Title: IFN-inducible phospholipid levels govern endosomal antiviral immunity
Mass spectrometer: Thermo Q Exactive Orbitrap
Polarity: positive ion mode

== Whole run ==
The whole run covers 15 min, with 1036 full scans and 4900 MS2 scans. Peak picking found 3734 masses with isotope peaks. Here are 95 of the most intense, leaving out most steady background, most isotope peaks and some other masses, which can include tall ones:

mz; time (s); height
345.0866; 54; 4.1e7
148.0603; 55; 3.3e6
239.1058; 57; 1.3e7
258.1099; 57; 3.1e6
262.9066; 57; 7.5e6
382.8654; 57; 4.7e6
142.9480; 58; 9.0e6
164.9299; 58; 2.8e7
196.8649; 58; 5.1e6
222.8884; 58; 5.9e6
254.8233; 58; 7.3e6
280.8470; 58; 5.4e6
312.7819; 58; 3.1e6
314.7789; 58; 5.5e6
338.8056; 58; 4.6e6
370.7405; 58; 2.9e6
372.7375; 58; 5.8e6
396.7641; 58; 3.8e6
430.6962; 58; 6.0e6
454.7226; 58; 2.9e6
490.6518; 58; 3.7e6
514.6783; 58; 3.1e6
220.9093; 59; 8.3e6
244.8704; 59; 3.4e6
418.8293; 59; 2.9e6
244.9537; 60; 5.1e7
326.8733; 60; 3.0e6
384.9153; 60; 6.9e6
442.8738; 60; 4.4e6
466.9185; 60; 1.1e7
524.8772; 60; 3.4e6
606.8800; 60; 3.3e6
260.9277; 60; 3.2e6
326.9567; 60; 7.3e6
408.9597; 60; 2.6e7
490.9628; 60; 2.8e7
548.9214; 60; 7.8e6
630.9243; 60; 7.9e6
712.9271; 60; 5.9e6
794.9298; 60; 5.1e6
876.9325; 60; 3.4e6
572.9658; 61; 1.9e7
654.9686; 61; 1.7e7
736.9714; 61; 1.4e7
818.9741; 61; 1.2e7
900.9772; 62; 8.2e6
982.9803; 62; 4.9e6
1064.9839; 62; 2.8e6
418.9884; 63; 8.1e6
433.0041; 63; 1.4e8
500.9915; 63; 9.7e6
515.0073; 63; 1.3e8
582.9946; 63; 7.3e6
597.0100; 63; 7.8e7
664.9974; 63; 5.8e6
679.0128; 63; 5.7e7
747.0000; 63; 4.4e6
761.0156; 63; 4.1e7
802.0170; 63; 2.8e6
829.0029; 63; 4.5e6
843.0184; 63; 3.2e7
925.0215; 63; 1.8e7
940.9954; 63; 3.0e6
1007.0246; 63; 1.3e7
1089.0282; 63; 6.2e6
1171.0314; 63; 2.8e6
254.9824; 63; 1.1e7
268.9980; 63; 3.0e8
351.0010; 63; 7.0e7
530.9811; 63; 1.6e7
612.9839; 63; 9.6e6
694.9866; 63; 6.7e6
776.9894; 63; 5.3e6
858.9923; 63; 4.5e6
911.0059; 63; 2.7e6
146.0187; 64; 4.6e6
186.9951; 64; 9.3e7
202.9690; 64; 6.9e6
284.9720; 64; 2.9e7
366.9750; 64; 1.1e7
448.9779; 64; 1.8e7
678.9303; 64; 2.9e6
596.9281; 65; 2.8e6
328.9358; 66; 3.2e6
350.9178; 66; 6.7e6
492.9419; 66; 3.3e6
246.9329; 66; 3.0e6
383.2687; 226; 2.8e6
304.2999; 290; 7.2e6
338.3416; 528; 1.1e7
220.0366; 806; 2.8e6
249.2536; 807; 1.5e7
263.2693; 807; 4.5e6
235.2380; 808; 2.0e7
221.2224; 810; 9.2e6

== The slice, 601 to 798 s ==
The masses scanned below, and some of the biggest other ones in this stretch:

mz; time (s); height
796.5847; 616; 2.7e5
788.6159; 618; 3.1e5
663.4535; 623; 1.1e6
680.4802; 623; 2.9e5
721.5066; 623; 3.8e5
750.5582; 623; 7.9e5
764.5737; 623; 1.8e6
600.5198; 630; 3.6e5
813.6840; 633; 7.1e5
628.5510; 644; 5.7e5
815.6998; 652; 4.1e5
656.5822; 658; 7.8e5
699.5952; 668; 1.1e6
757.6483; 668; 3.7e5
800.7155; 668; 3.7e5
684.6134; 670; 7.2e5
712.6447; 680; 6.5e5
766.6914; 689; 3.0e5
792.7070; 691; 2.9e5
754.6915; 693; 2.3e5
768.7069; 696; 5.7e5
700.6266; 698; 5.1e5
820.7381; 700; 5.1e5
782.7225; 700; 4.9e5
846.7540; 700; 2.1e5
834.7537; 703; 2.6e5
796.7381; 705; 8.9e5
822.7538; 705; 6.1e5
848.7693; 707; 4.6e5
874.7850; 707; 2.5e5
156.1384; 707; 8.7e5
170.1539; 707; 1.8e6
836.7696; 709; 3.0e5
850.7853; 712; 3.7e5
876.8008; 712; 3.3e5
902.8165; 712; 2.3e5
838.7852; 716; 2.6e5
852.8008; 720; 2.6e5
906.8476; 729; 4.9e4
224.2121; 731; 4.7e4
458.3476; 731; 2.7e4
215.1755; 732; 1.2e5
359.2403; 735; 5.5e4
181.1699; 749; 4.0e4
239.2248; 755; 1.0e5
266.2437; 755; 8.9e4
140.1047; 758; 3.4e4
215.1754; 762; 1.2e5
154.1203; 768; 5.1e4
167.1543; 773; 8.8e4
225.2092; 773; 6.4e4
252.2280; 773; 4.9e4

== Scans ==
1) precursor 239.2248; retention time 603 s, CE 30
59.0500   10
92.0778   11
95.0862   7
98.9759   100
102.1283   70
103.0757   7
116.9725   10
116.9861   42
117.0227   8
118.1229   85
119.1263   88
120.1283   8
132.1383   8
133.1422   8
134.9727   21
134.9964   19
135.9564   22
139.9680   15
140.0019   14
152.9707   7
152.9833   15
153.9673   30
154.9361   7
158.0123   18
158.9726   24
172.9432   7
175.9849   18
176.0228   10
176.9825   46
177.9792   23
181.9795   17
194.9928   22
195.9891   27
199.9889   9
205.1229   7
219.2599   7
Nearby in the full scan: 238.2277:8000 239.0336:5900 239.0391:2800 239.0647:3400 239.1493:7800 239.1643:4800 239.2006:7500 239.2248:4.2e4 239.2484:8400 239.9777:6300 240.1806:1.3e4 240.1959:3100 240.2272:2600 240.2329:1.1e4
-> Small ions: 102.1283 C6H16N+. No formula scored well. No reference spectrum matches. The spectrum may be mixed.

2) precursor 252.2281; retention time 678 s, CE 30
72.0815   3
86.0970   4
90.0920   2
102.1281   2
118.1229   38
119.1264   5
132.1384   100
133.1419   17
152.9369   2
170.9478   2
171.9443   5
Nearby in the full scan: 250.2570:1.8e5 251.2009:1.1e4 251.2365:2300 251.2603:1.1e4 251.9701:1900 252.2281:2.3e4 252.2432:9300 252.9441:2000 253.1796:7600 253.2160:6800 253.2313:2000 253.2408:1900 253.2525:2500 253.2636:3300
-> Small ions: 132.1384 C7H18NO+, 118.1229 C6H16NO+. No formula scored well. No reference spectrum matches.

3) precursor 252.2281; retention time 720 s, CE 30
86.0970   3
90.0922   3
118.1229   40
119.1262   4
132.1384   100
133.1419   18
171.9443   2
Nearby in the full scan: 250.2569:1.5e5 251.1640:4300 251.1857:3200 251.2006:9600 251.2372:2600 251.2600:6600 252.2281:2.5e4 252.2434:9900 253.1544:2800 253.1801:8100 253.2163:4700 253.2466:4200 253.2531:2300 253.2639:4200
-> Small ions: 132.1384 C7H18NO+, 118.1229 C6H16NO+. No formula scored well. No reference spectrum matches.

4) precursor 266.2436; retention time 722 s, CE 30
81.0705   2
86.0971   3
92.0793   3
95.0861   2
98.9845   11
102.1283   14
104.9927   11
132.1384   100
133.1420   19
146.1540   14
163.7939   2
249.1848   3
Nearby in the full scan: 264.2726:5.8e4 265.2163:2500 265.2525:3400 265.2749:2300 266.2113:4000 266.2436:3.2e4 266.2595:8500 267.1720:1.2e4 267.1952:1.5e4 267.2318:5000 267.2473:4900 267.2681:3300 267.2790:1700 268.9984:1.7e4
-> Small ions: 132.1384 C7H18NO+, 102.1283 C6H16N+. No formula scored well. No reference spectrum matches.

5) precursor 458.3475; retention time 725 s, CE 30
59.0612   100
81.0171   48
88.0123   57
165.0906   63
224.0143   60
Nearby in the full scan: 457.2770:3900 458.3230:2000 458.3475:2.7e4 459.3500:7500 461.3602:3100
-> Tentative composition C25H48NO6+. A better scan would help confirm this. Some main peaks are unassigned, so the spectrum may be mixed.

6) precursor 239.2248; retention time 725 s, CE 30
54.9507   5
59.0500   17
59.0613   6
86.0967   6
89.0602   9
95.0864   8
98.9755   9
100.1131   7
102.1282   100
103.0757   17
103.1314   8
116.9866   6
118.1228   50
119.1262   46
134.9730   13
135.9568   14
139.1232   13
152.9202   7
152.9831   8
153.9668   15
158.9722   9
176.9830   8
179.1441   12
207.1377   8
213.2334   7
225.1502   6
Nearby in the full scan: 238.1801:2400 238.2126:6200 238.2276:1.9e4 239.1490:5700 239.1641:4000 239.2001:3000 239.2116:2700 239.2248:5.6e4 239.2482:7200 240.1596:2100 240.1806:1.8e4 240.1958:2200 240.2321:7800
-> Small ions: 139.1232 C8H15N2+, 102.1282 C6H16N+, 86.0967 C5H12N+. No formula scored well. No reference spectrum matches.

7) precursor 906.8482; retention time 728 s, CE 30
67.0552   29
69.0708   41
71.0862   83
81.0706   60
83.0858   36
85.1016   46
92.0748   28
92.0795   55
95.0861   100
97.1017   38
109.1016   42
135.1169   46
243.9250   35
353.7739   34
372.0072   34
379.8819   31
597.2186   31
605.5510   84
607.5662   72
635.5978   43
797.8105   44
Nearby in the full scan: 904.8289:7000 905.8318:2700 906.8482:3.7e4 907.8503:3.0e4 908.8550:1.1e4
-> Lipid: TG 54:1 (C57H108O6, [M+NH4]+).
Assigned peaks: 67.0552 C5H7+; 69.0708 C5H9+; 71.0862 C5H11+; 81.0706 C6H9+; 83.0858 C6H11+; 85.1016 C6H13+; 95.0861 C7H11+; 97.1017 C7H13+; 109.1016 C8H13+; 135.1169 C10H15+

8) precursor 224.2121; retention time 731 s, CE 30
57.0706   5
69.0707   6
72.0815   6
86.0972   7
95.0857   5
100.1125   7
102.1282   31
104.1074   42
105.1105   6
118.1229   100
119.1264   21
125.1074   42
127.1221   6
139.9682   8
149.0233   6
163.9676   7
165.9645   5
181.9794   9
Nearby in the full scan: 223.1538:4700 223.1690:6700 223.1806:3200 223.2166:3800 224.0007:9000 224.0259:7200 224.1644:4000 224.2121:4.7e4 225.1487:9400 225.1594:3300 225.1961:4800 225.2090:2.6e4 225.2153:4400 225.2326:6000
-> Ion formula C13H26N3+; adduct and structure open. Another ion of the same compound would help confirm this. Some main peaks are unassigned, so the spectrum may be mixed.

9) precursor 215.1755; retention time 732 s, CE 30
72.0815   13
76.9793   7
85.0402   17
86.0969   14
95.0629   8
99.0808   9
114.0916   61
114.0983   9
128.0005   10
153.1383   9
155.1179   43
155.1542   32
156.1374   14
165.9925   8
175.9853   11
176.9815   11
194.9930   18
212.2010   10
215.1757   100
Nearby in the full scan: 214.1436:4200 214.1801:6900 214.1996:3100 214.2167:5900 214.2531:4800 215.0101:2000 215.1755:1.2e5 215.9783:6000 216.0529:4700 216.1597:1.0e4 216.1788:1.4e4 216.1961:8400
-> Ion C11H23N2O2+, likely [M+H]+ of C11H22N2O2; structure open.
Candidates for C11H22N2O2 [M+H]+, with the chance of each: 0.11 CC(=O)CC(C)NCCCCNC(C)=O; 0.06 N-(4-acetamidobutyl)pentanamide, CCCCC(=O)NCCCCNC(C)=O (in silico); 0.83 not listed
Assigned peaks: 72.0815 C4H10N+ (loss of C7H13NO2); 85.0402 C3H5N2O+ (loss of C8H18O); 86.0969 C5H12N+ (loss of C6H11NO2); 99.0808 C6H11O+ (loss of C5H12N2O); 114.0916 C6H12NO+ (loss of C5H11NO); 153.1383 C9H17N2+ (loss of C2H6O2); 155.1179 C8H15N2O+ (loss of C3H8O); 155.1542 C9H19N2+ (loss of C2H4O2); 215.1757 C11H23N2O2+ (precursor)

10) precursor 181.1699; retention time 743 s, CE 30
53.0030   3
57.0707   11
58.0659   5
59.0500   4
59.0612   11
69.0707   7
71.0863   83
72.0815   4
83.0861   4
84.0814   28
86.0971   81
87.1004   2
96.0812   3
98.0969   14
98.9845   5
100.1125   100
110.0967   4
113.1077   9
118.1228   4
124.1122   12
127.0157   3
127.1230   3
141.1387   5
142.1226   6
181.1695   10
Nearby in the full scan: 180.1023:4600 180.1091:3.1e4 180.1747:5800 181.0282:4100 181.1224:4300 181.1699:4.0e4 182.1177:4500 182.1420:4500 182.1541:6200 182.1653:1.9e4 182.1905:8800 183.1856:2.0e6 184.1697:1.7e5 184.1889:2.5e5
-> Ion formula C11H21N2+; adduct and structure open.
Assigned peaks: 57.0707 C4H9+ (loss of C7H12N2); 58.0659 C3H8N+ (loss of C8H13N); 59.0612 C2H7N2+ (loss of C9H14); 69.0707 C5H9+ (loss of C6H12N2); 71.0863 C5H11+ (loss of C6H10N2); 84.0814 C5H10N+ (loss of C6H11N); 86.0971 C5H12N+ (loss of C6H9N); 98.0969 C6H12N+ (loss of C5H9N); 100.1125 C6H14N+ (loss of C5H7N); 110.0967 C7H12N+ (loss of C4H9N); 113.1077 C6H13N2+ (loss of C5H8); 124.1122 C8H14N+ (loss of C3H7N); 141.1387 C8H17N2+ (loss of C3H4); 181.1695 C11H21N2+ (precursor)

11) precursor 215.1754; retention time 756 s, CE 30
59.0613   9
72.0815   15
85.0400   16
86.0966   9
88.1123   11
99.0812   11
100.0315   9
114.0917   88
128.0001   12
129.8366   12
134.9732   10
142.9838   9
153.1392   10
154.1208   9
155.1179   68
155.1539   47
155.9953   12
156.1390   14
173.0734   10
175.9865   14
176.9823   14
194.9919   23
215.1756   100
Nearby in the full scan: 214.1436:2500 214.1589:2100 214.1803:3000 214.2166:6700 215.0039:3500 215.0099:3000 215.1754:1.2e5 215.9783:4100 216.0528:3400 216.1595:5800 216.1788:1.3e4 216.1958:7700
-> Ion C11H23N2O2+, likely [M+H]+ of C11H22N2O2; structure open.
Candidates for C11H22N2O2 [M+H]+, with the chance of each: 0.11 CC(=O)CC(C)NCCCCNC(C)=O; 0.06 N-(4-acetamidobutyl)pentanamide, CCCCC(=O)NCCCCNC(C)=O (in silico); 0.83 not listed
Assigned peaks: 59.0613 C2H7N2+ (loss of C9H16O2); 72.0815 C4H10N+ (loss of C7H13NO2); 85.0400 C3H5N2O+ (loss of C8H18O); 86.0966 C5H12N+ (loss of C6H11NO2); 88.1123 C5H14N+ (loss of C6H9NO2); 99.0812 C6H11O+ (loss of C5H12N2O); 114.0917 C6H12NO+ (loss of C5H11NO); 153.1392 C9H17N2+ (loss of C2H6O2); 155.1179 C8H15N2O+ (loss of C3H8O); 155.1539 C9H19N2+ (loss of C2H4O2); 156.1390 C9H18NO+ (loss of C2H5NO); 215.1756 C11H23N2O2+ (precursor)

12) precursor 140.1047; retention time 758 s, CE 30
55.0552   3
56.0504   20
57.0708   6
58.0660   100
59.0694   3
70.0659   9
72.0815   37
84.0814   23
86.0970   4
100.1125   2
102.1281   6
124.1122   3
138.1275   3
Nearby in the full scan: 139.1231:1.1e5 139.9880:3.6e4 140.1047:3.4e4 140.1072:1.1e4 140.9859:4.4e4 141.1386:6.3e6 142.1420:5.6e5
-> Tentative composition C6H15NNaO+. The spectrum may be mixed.
Candidates for C6H15NO [M+Na]+, with the chance of each: 0.10 N,N-Diethylethanolamine, CCN(CC)CCO; 0.90 not listed
Assigned peaks: 56.0504 C3H6N+; 57.0708 C4H9+ (loss of C2H6NNaO); 58.0660 C3H8N+ (loss of C3H7NaO); 70.0659 C4H8N+; 72.0815 C4H10N+ (loss of C2H5NaO); 84.0814 C5H10N+

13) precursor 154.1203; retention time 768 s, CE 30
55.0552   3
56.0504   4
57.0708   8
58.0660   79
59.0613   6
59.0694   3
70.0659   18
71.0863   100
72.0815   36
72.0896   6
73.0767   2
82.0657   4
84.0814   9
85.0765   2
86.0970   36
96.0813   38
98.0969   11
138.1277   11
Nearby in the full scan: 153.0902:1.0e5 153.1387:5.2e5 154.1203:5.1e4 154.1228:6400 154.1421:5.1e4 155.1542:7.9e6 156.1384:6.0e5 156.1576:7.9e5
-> Ion formula C7H17NNaO+; adduct and structure open. Likely class: Organonitrogen compounds. Another ion of the same compound would help confirm this.
Assigned peaks: 57.0708 C4H9+ (loss of C3H8NNaO); 58.0660 C3H8N+ (loss of C4H9NaO); 70.0659 C4H8N+; 71.0863 C5H11+ (loss of C2H6NNaO); 72.0815 C4H10N+ (loss of C3H7NaO); 84.0814 C5H10N+; 86.0970 C5H12N+ (loss of C2H5NaO); 98.0969 C6H12N+

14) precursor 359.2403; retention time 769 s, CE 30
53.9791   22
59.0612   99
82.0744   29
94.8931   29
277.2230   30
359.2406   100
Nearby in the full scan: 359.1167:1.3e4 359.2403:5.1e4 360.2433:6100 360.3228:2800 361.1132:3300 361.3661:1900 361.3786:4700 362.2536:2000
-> Tentative composition C17H36NaO6+. Another ion of the same compound would help confirm this. Some main peaks are unassigned, so the spectrum may be mixed.

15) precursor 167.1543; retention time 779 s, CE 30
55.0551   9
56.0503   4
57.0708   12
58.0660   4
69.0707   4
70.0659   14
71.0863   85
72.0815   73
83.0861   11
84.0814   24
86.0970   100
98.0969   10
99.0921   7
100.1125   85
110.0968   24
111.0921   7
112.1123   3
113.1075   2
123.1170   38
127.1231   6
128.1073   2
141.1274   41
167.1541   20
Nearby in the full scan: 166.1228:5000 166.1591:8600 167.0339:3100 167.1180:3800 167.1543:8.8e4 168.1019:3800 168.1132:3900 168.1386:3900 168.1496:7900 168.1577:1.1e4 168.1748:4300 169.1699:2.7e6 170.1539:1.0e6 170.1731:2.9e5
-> Ion formula C10H19N2+; adduct and structure open.
Assigned peaks: 55.0551 C4H7+ (loss of C6H12N2); 57.0708 C4H9+ (loss of C6H10N2); 69.0707 C5H9+ (loss of C5H10N2); 70.0659 C4H8N+ (loss of C6H11N); 71.0863 C5H11+ (loss of C5H8N2); 72.0815 C4H10N+ (loss of C6H9N); 83.0861 C6H11+ (loss of C4H8N2); 84.0814 C5H10N+ (loss of C5H9N); 86.0970 C5H12N+ (loss of C5H7N); 98.0969 C6H12N+ (loss of C4H7N); 99.0921 C5H11N2+ (loss of C5H8); 100.1125 C6H14N+ (loss of C4H5N); 110.0968 C7H12N+ (loss of C3H7N); 111.0921 C6H11N2+ (loss of C4H8); 123.1170 C9H15+ (loss of CH4N2); 127.1231 C7H15N2+ (loss of C3H4); 167.1541 C10H19N2+ (precursor)

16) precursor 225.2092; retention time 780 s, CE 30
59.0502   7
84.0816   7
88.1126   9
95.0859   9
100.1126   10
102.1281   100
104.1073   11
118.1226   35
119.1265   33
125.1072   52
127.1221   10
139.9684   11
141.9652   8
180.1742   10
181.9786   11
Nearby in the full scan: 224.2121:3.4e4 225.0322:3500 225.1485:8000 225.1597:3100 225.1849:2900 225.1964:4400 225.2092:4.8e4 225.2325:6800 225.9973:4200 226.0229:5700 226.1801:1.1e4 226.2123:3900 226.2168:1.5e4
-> Small ions: 102.1281 C6H16N+, 100.1126 C6H14N+, 88.1126 C5H14N+. No formula scored well. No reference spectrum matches.

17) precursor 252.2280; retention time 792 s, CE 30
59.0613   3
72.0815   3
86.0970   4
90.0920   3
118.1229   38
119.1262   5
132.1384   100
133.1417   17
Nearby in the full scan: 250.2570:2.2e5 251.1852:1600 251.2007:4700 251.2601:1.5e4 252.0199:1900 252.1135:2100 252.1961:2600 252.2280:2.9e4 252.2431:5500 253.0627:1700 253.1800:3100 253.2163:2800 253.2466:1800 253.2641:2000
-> Small ions: 132.1384 C7H18NO+, 118.1229 C6H16NO+. No formula scored well. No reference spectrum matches.

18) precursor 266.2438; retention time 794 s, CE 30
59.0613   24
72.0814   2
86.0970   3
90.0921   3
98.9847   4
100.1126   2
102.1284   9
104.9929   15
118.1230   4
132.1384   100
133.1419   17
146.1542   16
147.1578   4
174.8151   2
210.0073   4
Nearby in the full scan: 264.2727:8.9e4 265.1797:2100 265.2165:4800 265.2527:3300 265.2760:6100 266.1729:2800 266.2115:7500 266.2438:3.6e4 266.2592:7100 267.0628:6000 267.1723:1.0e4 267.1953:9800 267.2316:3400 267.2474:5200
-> Small ions: 146.1542 C8H20NO+, 132.1384 C7H18NO+, 102.1284 C6H16N+. No formula scored well. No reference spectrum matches.

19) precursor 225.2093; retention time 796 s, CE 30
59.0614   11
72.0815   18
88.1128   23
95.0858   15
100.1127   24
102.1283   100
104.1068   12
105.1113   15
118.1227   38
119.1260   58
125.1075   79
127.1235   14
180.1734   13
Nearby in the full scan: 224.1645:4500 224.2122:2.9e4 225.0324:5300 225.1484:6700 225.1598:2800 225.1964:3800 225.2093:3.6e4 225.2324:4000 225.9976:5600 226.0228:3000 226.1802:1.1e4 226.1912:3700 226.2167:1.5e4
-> Small ions: 127.1235 C7H15N2+, 125.1075 C7H13N2+, 102.1283 C6H16N+, 100.1127 C6H14N+, 88.1128 C5H14N+, 72.0815 C4H10N+. No formula scored well. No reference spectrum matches. The spectrum may be mixed.

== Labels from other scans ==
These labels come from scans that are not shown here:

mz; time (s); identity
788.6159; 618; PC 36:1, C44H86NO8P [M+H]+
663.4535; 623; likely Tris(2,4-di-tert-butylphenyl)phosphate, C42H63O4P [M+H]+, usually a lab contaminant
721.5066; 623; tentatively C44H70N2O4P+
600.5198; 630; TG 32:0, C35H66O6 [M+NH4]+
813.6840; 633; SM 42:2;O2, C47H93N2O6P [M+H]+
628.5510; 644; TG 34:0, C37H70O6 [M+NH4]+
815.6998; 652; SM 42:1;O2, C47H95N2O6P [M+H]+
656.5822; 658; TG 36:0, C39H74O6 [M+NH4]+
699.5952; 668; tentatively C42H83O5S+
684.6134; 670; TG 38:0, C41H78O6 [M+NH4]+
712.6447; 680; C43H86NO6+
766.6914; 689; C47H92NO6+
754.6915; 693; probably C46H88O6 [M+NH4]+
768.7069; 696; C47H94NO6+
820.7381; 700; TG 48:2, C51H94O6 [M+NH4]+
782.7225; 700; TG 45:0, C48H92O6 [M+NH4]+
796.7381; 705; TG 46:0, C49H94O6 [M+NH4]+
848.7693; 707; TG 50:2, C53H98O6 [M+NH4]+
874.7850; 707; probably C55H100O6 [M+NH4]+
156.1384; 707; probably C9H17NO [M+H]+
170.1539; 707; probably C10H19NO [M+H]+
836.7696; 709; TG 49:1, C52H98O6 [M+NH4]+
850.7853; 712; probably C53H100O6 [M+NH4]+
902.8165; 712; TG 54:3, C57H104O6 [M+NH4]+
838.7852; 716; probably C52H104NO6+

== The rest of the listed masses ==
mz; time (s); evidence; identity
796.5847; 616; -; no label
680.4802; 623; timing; probably [M+NH4]+ of the molecule that gives 663.4535 (likely Tris(2,4-di-tert-butylphenyl)phosphate), usually a lab contaminant
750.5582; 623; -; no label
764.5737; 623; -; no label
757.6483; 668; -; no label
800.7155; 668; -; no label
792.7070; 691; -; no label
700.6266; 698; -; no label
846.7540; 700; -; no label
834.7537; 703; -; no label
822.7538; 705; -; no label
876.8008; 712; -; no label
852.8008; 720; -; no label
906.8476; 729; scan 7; TG 54:1, C57H108O6 [M+NH4]+
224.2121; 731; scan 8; probably C13H26N3+ (the spectrum may be mixed)
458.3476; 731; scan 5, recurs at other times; tentatively C25H48NO6+ (the spectrum may be mixed) (perhaps background, or a peak's tail)
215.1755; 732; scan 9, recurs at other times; probably C11H22N2O2 [M+H]+ (perhaps background, or a peak's tail)
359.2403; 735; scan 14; tentatively C17H36NaO6+ (the spectrum may be mixed)
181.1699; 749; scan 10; C11H21N2+
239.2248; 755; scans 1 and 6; no label
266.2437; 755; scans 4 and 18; no label
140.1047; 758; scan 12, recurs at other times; tentatively C6H15NNaO+ (the spectrum may be mixed) (perhaps background, or a peak's tail)
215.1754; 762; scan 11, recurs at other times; probably C11H22N2O2 [M+H]+ (perhaps background, or a peak's tail)
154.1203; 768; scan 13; probably C7H17NNaO+
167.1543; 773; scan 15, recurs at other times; C10H19N2+ (perhaps background, or a peak's tail)
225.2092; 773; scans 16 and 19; no label
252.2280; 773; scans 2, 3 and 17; no label

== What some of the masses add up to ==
- At 623 s, 2 masses probably come from one molecule, likely Tris(2,4-di-tert-butylphenyl)phosphate (C42H63O4P), usually a lab contaminant: 663.4535 [M+H]+ and 680.4802 [M+NH4]+.